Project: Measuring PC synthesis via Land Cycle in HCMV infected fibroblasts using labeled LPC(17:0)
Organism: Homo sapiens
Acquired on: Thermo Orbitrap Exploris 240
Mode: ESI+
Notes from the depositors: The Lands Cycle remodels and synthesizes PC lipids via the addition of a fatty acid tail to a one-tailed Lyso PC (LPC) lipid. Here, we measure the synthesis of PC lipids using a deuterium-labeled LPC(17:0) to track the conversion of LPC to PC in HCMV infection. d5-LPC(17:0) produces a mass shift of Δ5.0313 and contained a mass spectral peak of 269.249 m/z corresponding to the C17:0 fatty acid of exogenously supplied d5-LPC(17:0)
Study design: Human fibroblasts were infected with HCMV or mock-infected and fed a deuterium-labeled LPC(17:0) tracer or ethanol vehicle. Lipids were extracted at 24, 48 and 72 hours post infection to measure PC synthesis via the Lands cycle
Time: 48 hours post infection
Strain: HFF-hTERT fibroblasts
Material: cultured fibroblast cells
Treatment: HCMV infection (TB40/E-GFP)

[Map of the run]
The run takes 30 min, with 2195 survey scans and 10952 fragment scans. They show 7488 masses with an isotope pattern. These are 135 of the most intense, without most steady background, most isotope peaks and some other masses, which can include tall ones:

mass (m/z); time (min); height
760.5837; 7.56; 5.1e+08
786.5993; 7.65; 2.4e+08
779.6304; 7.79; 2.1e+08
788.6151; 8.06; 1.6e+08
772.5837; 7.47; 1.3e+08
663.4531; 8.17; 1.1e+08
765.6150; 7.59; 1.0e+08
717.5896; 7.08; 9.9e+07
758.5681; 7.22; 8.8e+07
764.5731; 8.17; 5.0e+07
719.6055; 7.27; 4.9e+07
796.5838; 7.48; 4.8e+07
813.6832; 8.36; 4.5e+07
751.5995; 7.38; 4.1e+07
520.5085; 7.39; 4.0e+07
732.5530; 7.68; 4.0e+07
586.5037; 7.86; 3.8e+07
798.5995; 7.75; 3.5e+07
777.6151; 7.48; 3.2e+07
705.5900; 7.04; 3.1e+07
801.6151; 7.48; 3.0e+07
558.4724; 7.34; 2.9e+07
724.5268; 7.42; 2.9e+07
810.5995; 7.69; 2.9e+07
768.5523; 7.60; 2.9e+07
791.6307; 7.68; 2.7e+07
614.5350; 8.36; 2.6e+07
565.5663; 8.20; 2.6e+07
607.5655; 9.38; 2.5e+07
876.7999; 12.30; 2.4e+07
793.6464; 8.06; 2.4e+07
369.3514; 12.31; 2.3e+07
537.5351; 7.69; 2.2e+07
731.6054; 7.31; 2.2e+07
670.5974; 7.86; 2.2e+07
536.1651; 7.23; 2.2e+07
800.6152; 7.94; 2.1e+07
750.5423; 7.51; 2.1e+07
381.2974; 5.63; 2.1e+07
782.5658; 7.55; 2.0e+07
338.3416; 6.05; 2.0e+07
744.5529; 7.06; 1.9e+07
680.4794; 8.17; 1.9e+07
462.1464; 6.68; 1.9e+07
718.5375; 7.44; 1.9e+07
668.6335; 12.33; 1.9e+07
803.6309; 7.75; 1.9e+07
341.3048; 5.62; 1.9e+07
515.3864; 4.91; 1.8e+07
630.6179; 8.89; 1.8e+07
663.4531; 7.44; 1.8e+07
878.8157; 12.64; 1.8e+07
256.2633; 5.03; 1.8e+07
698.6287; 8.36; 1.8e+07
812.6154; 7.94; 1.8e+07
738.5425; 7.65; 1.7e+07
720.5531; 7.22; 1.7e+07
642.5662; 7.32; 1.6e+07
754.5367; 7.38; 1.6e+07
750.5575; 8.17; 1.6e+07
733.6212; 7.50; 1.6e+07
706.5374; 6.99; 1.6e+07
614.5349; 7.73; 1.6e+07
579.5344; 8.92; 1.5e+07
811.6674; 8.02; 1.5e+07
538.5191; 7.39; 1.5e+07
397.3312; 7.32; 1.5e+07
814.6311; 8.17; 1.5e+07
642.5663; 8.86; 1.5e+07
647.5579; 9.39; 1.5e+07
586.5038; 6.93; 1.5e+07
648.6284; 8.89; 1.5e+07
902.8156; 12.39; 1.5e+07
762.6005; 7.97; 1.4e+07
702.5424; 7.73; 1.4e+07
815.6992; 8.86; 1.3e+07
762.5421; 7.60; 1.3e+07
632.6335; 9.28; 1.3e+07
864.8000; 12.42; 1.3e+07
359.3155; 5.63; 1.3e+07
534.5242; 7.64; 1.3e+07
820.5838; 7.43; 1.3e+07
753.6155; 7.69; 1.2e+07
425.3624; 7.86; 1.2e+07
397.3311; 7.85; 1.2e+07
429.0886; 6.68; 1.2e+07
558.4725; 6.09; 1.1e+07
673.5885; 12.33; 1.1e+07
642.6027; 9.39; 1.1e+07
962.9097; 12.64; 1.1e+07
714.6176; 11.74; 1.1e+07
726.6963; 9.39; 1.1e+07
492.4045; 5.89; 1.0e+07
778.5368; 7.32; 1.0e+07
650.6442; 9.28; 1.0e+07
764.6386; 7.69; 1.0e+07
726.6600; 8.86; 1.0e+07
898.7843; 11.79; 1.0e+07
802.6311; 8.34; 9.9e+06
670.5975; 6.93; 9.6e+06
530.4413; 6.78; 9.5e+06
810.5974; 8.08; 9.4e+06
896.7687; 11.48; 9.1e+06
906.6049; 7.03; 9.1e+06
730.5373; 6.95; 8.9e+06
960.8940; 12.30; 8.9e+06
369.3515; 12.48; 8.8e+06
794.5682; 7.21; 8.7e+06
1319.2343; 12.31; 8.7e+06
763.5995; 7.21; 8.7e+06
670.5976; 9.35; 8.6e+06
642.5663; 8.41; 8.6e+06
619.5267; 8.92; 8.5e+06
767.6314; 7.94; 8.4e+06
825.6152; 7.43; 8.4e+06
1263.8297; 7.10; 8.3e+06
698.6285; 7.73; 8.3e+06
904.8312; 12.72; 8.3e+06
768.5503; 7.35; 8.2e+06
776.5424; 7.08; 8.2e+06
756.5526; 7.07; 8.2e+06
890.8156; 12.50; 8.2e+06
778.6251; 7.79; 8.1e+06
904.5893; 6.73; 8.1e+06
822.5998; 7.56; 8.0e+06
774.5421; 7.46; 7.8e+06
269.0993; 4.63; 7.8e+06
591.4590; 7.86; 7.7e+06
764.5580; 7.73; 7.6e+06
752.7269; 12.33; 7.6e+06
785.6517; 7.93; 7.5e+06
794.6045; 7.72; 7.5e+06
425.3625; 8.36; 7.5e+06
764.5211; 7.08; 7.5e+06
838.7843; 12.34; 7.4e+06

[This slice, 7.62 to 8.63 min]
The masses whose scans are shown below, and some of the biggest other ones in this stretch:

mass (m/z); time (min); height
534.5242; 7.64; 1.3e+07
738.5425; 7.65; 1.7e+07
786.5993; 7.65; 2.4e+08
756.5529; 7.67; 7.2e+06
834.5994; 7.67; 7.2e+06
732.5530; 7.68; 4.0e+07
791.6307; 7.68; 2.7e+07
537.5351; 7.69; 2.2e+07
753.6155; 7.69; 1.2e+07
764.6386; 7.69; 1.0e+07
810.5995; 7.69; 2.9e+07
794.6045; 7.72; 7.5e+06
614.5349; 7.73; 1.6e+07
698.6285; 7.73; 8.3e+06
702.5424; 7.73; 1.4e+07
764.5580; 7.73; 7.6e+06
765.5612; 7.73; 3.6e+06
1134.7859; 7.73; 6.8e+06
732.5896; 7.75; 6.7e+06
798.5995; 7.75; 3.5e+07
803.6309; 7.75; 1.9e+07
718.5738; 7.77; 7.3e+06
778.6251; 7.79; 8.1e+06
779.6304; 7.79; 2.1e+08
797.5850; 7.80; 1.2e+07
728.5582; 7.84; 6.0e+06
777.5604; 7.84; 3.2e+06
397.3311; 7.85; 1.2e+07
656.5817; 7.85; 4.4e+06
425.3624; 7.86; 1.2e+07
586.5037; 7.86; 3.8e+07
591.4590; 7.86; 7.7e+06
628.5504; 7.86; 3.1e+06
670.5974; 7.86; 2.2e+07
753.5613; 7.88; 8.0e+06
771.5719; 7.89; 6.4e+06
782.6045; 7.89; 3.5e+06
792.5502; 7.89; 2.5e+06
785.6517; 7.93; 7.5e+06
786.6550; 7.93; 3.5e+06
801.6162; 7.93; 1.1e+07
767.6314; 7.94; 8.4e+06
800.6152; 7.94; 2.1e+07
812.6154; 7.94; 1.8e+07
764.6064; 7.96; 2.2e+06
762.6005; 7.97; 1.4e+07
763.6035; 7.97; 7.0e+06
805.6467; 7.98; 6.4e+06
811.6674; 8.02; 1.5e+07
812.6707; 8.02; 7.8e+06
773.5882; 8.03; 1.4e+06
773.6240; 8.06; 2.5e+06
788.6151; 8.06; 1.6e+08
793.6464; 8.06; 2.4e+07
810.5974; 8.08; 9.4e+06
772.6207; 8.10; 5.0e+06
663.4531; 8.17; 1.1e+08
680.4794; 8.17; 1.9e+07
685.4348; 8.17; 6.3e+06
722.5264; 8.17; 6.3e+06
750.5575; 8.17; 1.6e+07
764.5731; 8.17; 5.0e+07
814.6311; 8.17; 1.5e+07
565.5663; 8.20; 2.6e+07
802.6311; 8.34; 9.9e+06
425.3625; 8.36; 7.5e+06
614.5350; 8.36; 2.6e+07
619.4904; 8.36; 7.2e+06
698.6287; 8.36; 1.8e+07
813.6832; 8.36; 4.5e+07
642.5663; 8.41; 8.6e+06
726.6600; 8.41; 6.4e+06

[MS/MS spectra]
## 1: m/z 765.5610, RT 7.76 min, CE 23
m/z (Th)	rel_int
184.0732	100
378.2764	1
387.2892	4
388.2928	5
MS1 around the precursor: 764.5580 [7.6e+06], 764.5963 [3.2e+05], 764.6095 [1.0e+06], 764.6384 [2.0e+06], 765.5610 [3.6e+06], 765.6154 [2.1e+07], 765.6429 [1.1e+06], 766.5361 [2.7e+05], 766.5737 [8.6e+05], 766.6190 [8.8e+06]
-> The ion is C44H79NO7P+. What was isolated is the M+1 isotope of that ion. Confidence 0.97. The spectrum may be mixed.

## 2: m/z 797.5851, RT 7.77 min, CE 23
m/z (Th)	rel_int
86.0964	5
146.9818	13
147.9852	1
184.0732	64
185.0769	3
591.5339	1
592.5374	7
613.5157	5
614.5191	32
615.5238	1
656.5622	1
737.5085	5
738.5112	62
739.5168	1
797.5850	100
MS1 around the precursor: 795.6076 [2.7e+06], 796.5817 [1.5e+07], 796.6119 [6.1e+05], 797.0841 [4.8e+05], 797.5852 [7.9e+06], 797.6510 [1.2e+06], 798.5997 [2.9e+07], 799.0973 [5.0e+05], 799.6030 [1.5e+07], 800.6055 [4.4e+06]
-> Ion formula probably C45H83NO8P+.

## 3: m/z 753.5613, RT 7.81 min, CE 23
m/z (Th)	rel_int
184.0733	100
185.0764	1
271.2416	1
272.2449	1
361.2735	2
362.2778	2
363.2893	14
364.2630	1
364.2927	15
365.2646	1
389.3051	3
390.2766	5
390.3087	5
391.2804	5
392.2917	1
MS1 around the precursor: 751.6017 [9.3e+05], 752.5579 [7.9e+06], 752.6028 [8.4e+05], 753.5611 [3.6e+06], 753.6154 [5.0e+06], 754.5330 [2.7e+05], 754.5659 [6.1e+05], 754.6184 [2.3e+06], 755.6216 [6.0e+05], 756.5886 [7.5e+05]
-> The ion is C43H79NO7P+. Confidence 0.98. Likely class: Glycerophospholipids. What was isolated is the M+1 isotope of that ion. The spectrum may be mixed.

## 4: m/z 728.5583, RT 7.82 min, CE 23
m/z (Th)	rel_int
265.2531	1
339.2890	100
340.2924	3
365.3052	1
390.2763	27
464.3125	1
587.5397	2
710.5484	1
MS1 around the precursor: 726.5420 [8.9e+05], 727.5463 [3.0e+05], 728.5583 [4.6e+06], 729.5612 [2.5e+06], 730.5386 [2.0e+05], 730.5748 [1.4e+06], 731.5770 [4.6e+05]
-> Tentatively the lipid PE O-36:3 (C41H78NO7P, [M+H]+). Confidence 0.56.
Peak formulas, by exact mass: m/z 339.2890 C21H39O3+; m/z 390.2763 C20H41NO4P+

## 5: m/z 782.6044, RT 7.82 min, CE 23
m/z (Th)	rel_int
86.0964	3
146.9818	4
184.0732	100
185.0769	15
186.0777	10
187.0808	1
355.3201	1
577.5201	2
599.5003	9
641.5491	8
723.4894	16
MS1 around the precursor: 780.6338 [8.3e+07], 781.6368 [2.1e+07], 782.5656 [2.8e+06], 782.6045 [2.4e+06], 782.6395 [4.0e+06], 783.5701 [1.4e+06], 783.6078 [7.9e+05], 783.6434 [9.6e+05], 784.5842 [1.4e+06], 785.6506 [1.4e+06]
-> Ion formula probably C45H85NO7P+. Confidence 0.85. The spectrum may be mixed.
Peak formulas, by exact mass: m/z 184.0732 C5H15NO4P+; m/z 641.5491 C42H73O4+

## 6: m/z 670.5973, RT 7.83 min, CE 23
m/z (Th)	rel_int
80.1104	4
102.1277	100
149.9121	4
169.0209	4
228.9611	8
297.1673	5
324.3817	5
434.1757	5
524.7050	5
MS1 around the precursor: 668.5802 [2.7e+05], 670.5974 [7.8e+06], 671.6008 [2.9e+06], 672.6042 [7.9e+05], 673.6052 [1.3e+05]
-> Ion formula probably C40H80NO6+. A better scan would help confirm this. Confidence 0.74.
Peak formulas, by exact mass: m/z 102.1277 C6H16N+

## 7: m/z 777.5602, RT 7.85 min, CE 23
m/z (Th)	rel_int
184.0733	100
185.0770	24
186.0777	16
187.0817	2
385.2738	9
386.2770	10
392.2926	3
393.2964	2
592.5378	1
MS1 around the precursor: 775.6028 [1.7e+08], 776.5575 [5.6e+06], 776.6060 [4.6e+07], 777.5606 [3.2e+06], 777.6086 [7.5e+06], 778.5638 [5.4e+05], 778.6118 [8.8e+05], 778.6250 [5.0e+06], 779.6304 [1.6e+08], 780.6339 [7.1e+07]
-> Ion formula probably C45H79NO7P+. The spectrum may be mixed.

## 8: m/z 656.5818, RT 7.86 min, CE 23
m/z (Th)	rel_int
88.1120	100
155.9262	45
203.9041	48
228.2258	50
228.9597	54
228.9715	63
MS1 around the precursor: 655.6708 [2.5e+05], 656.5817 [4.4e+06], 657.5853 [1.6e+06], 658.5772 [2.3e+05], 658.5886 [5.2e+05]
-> Ion formula probably C39H78NO6+. A better scan would help confirm this.

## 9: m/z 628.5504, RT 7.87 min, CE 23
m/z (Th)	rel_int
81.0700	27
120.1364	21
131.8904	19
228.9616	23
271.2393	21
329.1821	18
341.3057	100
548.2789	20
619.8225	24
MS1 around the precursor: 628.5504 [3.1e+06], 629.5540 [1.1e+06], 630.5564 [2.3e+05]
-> Ion formula probably C37H74NO6+.

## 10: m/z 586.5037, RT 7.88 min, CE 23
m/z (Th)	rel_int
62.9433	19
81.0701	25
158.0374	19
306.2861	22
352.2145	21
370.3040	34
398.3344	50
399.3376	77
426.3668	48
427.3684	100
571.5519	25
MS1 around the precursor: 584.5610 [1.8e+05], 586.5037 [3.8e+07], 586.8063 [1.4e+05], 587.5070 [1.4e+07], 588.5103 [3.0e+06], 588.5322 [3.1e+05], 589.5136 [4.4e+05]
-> Ion formula probably C34H68NO6+.

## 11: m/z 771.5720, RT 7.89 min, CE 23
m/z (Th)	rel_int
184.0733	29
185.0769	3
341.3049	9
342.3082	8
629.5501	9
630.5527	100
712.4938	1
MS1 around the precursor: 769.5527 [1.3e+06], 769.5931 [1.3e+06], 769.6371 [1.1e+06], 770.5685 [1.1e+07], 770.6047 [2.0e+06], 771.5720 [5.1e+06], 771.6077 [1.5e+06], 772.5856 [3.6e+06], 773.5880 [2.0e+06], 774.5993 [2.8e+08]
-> The ion is C43H81NO8P+. What was isolated is the M+1 isotope of that ion.

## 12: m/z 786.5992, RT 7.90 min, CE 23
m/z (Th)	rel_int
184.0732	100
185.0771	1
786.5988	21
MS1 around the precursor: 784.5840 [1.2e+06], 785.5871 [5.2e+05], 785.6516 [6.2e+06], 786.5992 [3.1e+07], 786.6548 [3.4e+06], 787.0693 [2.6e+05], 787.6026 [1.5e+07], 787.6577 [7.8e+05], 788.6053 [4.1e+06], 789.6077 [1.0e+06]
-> Ion formula probably C44H85NO8P+. Confidence 0.84.
Peak formulas, by exact mass: m/z 184.0732 C5H15NO4P+; m/z 786.5988 C44H85NO8P+ (precursor)

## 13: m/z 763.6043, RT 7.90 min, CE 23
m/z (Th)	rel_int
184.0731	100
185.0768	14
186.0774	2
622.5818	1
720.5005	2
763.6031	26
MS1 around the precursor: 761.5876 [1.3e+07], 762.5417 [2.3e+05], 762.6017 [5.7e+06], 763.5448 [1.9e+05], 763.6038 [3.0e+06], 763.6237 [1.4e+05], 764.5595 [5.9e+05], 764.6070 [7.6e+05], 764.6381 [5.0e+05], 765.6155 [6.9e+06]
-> Probably PC 34:0, C42H84NO8P, as [M+H]+. What was isolated is the M+1 isotope of that ion. Confidence 0.87.

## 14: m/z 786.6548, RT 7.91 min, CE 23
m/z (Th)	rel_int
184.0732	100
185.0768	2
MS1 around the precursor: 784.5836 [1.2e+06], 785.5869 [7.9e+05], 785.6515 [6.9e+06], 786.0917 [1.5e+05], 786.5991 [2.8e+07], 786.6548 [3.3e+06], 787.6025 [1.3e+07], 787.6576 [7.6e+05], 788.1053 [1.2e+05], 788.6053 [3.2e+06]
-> Probably SM 40:2;O2, C45H89N2O6P, as [M+H]+. What was isolated is the M+1 isotope of that ion. Confidence 0.90. The spectrum may be mixed.

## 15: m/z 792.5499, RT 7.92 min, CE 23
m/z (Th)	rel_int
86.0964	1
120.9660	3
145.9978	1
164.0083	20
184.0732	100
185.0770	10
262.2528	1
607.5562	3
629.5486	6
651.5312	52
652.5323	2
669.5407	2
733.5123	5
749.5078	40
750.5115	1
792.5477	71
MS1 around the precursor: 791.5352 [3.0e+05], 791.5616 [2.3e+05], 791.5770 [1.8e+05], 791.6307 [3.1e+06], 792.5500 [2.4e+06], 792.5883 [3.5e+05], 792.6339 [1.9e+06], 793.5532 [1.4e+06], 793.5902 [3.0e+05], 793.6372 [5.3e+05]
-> Ion formula probably C43H80NNaO8P+. Confidence 0.82.
Peak formulas, by exact mass: m/z 164.0083 C2H8NNaO4P+; m/z 651.5312 C41H72NaO4+ loss of C2H8NO4P; m/z 733.5123 C41H75NaO7P+ loss of C2H5NO; m/z 749.5078 C41H75NaO8P+ loss of C2H5N; m/z 792.5477 C43H80NNaO8P+ (precursor)

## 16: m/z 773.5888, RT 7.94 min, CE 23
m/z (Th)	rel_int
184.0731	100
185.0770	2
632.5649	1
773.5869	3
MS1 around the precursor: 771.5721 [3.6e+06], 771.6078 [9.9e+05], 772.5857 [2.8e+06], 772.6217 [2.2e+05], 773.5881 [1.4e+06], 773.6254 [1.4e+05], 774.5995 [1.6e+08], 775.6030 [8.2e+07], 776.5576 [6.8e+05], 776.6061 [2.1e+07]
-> Ion formula probably C43H83NO8P+.

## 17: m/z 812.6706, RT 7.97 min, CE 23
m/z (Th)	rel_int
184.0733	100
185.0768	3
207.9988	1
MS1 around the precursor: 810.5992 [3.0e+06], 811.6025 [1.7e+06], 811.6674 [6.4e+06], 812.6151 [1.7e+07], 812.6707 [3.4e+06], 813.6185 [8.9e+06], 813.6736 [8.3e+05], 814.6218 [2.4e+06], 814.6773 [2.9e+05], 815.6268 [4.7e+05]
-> Probably SM 42:3;O2, C47H91N2O6P, as [M+H]+. What was isolated is the M+1 isotope of that ion. Confidence 0.87. The spectrum may be mixed.

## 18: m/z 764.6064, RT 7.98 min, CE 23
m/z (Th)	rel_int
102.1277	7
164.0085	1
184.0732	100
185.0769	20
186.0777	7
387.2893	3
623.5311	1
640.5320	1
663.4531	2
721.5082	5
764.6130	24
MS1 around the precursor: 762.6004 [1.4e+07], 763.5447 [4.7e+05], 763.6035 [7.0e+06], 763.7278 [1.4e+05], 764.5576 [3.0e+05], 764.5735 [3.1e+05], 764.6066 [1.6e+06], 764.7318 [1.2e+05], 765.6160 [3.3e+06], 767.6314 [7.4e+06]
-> Probably PC 34:0, C42H84NO8P, as [M+H]+. What was isolated is the M+2 isotope of that ion. Confidence 0.86.

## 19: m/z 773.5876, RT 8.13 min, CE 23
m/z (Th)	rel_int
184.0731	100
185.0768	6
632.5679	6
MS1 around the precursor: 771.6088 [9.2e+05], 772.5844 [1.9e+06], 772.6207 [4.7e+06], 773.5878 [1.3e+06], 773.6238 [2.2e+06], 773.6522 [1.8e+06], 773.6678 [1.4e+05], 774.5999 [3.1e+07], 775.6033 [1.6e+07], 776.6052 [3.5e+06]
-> The ion is C43H83NO8P+. What was isolated is the M+1 isotope of that ion. Confidence 0.98. The spectrum may be mixed.

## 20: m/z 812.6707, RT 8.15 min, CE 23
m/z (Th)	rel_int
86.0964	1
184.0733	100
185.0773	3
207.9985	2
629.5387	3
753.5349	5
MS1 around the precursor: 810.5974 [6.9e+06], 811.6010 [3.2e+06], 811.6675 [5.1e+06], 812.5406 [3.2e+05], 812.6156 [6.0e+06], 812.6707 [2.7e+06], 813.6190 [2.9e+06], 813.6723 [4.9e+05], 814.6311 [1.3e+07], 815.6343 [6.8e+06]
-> Probably SM 42:3;O2, C47H91N2O6P, as [M+H]+. What was isolated is the M+1 isotope of that ion. Confidence 0.89. The spectrum may be mixed.

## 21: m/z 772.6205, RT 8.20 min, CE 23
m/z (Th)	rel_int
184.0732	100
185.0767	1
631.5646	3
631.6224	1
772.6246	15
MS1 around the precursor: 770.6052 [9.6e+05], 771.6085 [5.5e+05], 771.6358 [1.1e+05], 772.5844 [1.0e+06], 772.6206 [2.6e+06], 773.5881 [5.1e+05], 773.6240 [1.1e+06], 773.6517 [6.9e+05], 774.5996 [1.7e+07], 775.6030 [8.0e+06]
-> Probably PC O-36:2, C44H86NO7P, as [M+H]+. Confidence 0.90.
Peak formulas, by exact mass: m/z 184.0732 C5H15NO4P+; m/z 772.6246 C44H87NO7P+ (precursor)

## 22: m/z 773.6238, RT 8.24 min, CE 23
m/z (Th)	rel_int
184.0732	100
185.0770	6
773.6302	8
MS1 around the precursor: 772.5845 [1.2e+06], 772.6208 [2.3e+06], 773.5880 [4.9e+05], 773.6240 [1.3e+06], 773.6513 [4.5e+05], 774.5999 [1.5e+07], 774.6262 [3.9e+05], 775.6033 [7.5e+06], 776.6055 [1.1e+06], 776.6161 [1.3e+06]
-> Probably PC O-36:2, C44H86NO7P, as [M+H]+. What was isolated is the M+1 isotope of that ion. Confidence 0.77.

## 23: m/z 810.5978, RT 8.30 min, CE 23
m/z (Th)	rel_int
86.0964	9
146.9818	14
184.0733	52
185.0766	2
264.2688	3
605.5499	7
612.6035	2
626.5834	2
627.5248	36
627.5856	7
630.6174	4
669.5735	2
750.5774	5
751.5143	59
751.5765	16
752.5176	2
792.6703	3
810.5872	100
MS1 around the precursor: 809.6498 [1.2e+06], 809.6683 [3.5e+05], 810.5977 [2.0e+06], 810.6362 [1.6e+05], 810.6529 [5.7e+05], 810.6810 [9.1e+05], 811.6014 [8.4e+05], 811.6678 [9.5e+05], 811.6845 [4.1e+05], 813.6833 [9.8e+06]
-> Ion formula probably C46H85NO8P+. A better scan would help confirm this. Confidence 0.73.
Peak formulas, by exact mass: m/z 86.0964 C5H12N+; m/z 184.0733 C5H15NO4P+; m/z 264.2688 C18H34N+; m/z 605.5499 C39H73O4+; m/z 627.5856 C39H80O3P+ loss of C7H5NO5; m/z 630.6174 C42H80NO2+ loss of C4H5O6P; m/z 750.5774 C44H81NO6P+ loss of C2H4O2

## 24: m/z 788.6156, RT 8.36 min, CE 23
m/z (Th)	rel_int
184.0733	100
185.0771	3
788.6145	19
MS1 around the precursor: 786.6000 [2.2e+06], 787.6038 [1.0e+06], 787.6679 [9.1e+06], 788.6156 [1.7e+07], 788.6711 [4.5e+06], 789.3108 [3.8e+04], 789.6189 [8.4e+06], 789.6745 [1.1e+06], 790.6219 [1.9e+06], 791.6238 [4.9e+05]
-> Lipid PC 36:1 (C44H86NO8P, [M+H]+); chains and positions are not fixed. Confidence 0.95.
Peak formulas, by exact mass: m/z 184.0733 C5H15NO4P+; m/z 788.6145 C44H87NO8P+ (precursor)

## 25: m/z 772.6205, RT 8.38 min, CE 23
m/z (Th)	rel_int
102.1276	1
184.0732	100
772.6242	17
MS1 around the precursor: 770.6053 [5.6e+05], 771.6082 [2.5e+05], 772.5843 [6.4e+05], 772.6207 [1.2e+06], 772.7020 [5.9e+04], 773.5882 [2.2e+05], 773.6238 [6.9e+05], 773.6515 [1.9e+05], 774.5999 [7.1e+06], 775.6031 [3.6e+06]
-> C44H87NO7P+; most likely C44H86NO7P as [M+H]+. No structure assigned. Confidence 0.87.
Peak formulas, by exact mass: m/z 184.0732 C5H15NO4P+; m/z 772.6242 C44H87NO7P+ (precursor)

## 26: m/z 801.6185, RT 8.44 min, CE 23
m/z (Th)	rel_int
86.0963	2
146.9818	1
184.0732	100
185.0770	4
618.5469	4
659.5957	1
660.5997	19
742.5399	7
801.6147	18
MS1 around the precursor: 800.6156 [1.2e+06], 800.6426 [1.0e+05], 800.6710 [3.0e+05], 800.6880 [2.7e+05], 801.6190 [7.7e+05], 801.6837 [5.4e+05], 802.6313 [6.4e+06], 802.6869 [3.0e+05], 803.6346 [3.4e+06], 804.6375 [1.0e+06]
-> The ion is C45H87NO8P+. Confidence 0.98. Likely class: Glycerophospholipids. What was isolated is the M+1 isotope of that ion.

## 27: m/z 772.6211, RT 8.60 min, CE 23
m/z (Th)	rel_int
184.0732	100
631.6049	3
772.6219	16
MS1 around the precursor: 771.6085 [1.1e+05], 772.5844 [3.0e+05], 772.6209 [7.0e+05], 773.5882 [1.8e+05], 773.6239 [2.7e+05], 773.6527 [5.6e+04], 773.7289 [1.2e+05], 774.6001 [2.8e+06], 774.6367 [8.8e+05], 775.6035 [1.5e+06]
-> C44H87NO7P+; most likely C44H86NO7P as [M+H]+. No structure assigned. Confidence 0.83.
Peak formulas, by exact mass: m/z 184.0732 C5H15NO4P+; m/z 772.6219 C44H87NO7P+ (precursor)

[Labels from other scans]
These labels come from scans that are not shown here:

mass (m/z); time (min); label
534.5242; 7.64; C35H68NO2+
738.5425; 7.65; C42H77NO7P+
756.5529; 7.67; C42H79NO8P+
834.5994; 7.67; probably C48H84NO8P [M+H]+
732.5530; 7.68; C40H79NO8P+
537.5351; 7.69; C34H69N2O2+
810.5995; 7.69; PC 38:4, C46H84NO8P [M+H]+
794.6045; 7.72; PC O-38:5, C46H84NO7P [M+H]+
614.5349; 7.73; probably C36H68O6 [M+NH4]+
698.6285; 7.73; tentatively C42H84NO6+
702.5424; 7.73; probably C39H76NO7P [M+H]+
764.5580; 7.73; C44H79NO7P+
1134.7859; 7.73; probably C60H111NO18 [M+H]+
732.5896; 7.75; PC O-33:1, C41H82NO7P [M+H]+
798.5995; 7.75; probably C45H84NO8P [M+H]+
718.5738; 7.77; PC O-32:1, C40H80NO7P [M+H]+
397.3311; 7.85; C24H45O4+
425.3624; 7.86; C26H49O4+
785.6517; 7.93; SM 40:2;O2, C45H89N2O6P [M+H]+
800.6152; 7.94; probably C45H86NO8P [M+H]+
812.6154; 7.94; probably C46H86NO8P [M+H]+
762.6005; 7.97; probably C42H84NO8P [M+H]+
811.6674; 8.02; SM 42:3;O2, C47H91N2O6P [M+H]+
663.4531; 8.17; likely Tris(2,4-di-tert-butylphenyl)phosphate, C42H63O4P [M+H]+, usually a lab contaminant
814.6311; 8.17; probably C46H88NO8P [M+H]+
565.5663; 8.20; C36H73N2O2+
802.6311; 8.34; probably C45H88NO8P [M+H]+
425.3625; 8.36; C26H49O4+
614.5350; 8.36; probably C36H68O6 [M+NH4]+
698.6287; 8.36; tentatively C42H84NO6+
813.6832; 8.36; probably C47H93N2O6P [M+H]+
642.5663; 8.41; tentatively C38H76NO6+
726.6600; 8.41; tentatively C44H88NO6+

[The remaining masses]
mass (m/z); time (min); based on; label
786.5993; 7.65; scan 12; tentatively C44H85NO8P+
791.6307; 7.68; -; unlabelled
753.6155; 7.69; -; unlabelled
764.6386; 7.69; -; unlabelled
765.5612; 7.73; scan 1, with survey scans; probably an isotope peak of 764.5580
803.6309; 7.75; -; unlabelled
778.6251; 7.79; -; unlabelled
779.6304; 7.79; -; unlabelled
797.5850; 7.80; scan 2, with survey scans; probably an isotope peak of 796.5815
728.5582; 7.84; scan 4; tentatively PE O-36:3, C41H78NO7P [M+H]+
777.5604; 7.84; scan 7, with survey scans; probably an isotope peak of 776.5576
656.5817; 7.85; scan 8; tentatively C39H78NO6+
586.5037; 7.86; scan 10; tentatively C34H68NO6+
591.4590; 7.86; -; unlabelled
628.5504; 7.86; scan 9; tentatively C37H74NO6+
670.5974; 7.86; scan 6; tentatively C40H80NO6+
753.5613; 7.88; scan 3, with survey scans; probably an isotope peak of 752.5579
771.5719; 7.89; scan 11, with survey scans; probably an isotope peak of 770.5686
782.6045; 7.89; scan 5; tentatively C45H85NO7P+ (the spectrum may be mixed)
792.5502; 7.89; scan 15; tentatively C43H80NNaO8P+
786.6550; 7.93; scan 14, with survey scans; probably an isotope peak of 785.6517
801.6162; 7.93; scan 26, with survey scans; probably an isotope peak of 800.6152
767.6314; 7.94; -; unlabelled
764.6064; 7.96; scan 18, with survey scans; probably an isotope peak of 762.6005
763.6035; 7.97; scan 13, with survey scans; probably an isotope peak of 762.6005
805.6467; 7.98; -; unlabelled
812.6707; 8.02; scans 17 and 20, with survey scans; probably an isotope peak of 811.6674
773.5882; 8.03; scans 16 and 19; perhaps an isotope peak of C43H83NO8P+
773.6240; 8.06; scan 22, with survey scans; probably an isotope peak of 772.6207
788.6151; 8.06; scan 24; PC 36:1, C44H86NO8P [M+H]+
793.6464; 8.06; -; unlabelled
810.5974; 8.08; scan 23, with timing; tentatively C46H85NO8P+, though it may just be [M+Na]+ of the molecule that gives 788.6151 (PC 36:1)
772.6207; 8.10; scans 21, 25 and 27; likely PC O-36:2, C44H86NO7P [M+H]+
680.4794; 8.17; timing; probably [M+NH4]+ of the molecule that gives 663.4531 (likely Tris(2,4-di-tert-butylphenyl)phosphate), usually a lab contaminant
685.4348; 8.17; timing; probably [M+Na]+ of the molecule that gives 663.4531 (likely Tris(2,4-di-tert-butylphenyl)phosphate), usually a lab contaminant
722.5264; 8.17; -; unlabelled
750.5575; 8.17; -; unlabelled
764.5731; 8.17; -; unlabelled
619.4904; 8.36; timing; probably [M+Na]+ of the molecule that gives 614.5350 (C36H68O6)

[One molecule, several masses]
- At 8.17 min, 3 masses probably come from one molecule, likely Tris(2,4-di-tert-butylphenyl)phosphate (C42H63O4P), usually a lab contaminant: 663.4531 [M+H]+, 685.4348 [M+Na]+ and 680.4794 [M+NH4]+.
- At 8.36 min, 2 masses probably come from one molecule, C36H68O6: 614.5350 [M+NH4]+ and 619.4904 [M+Na]+.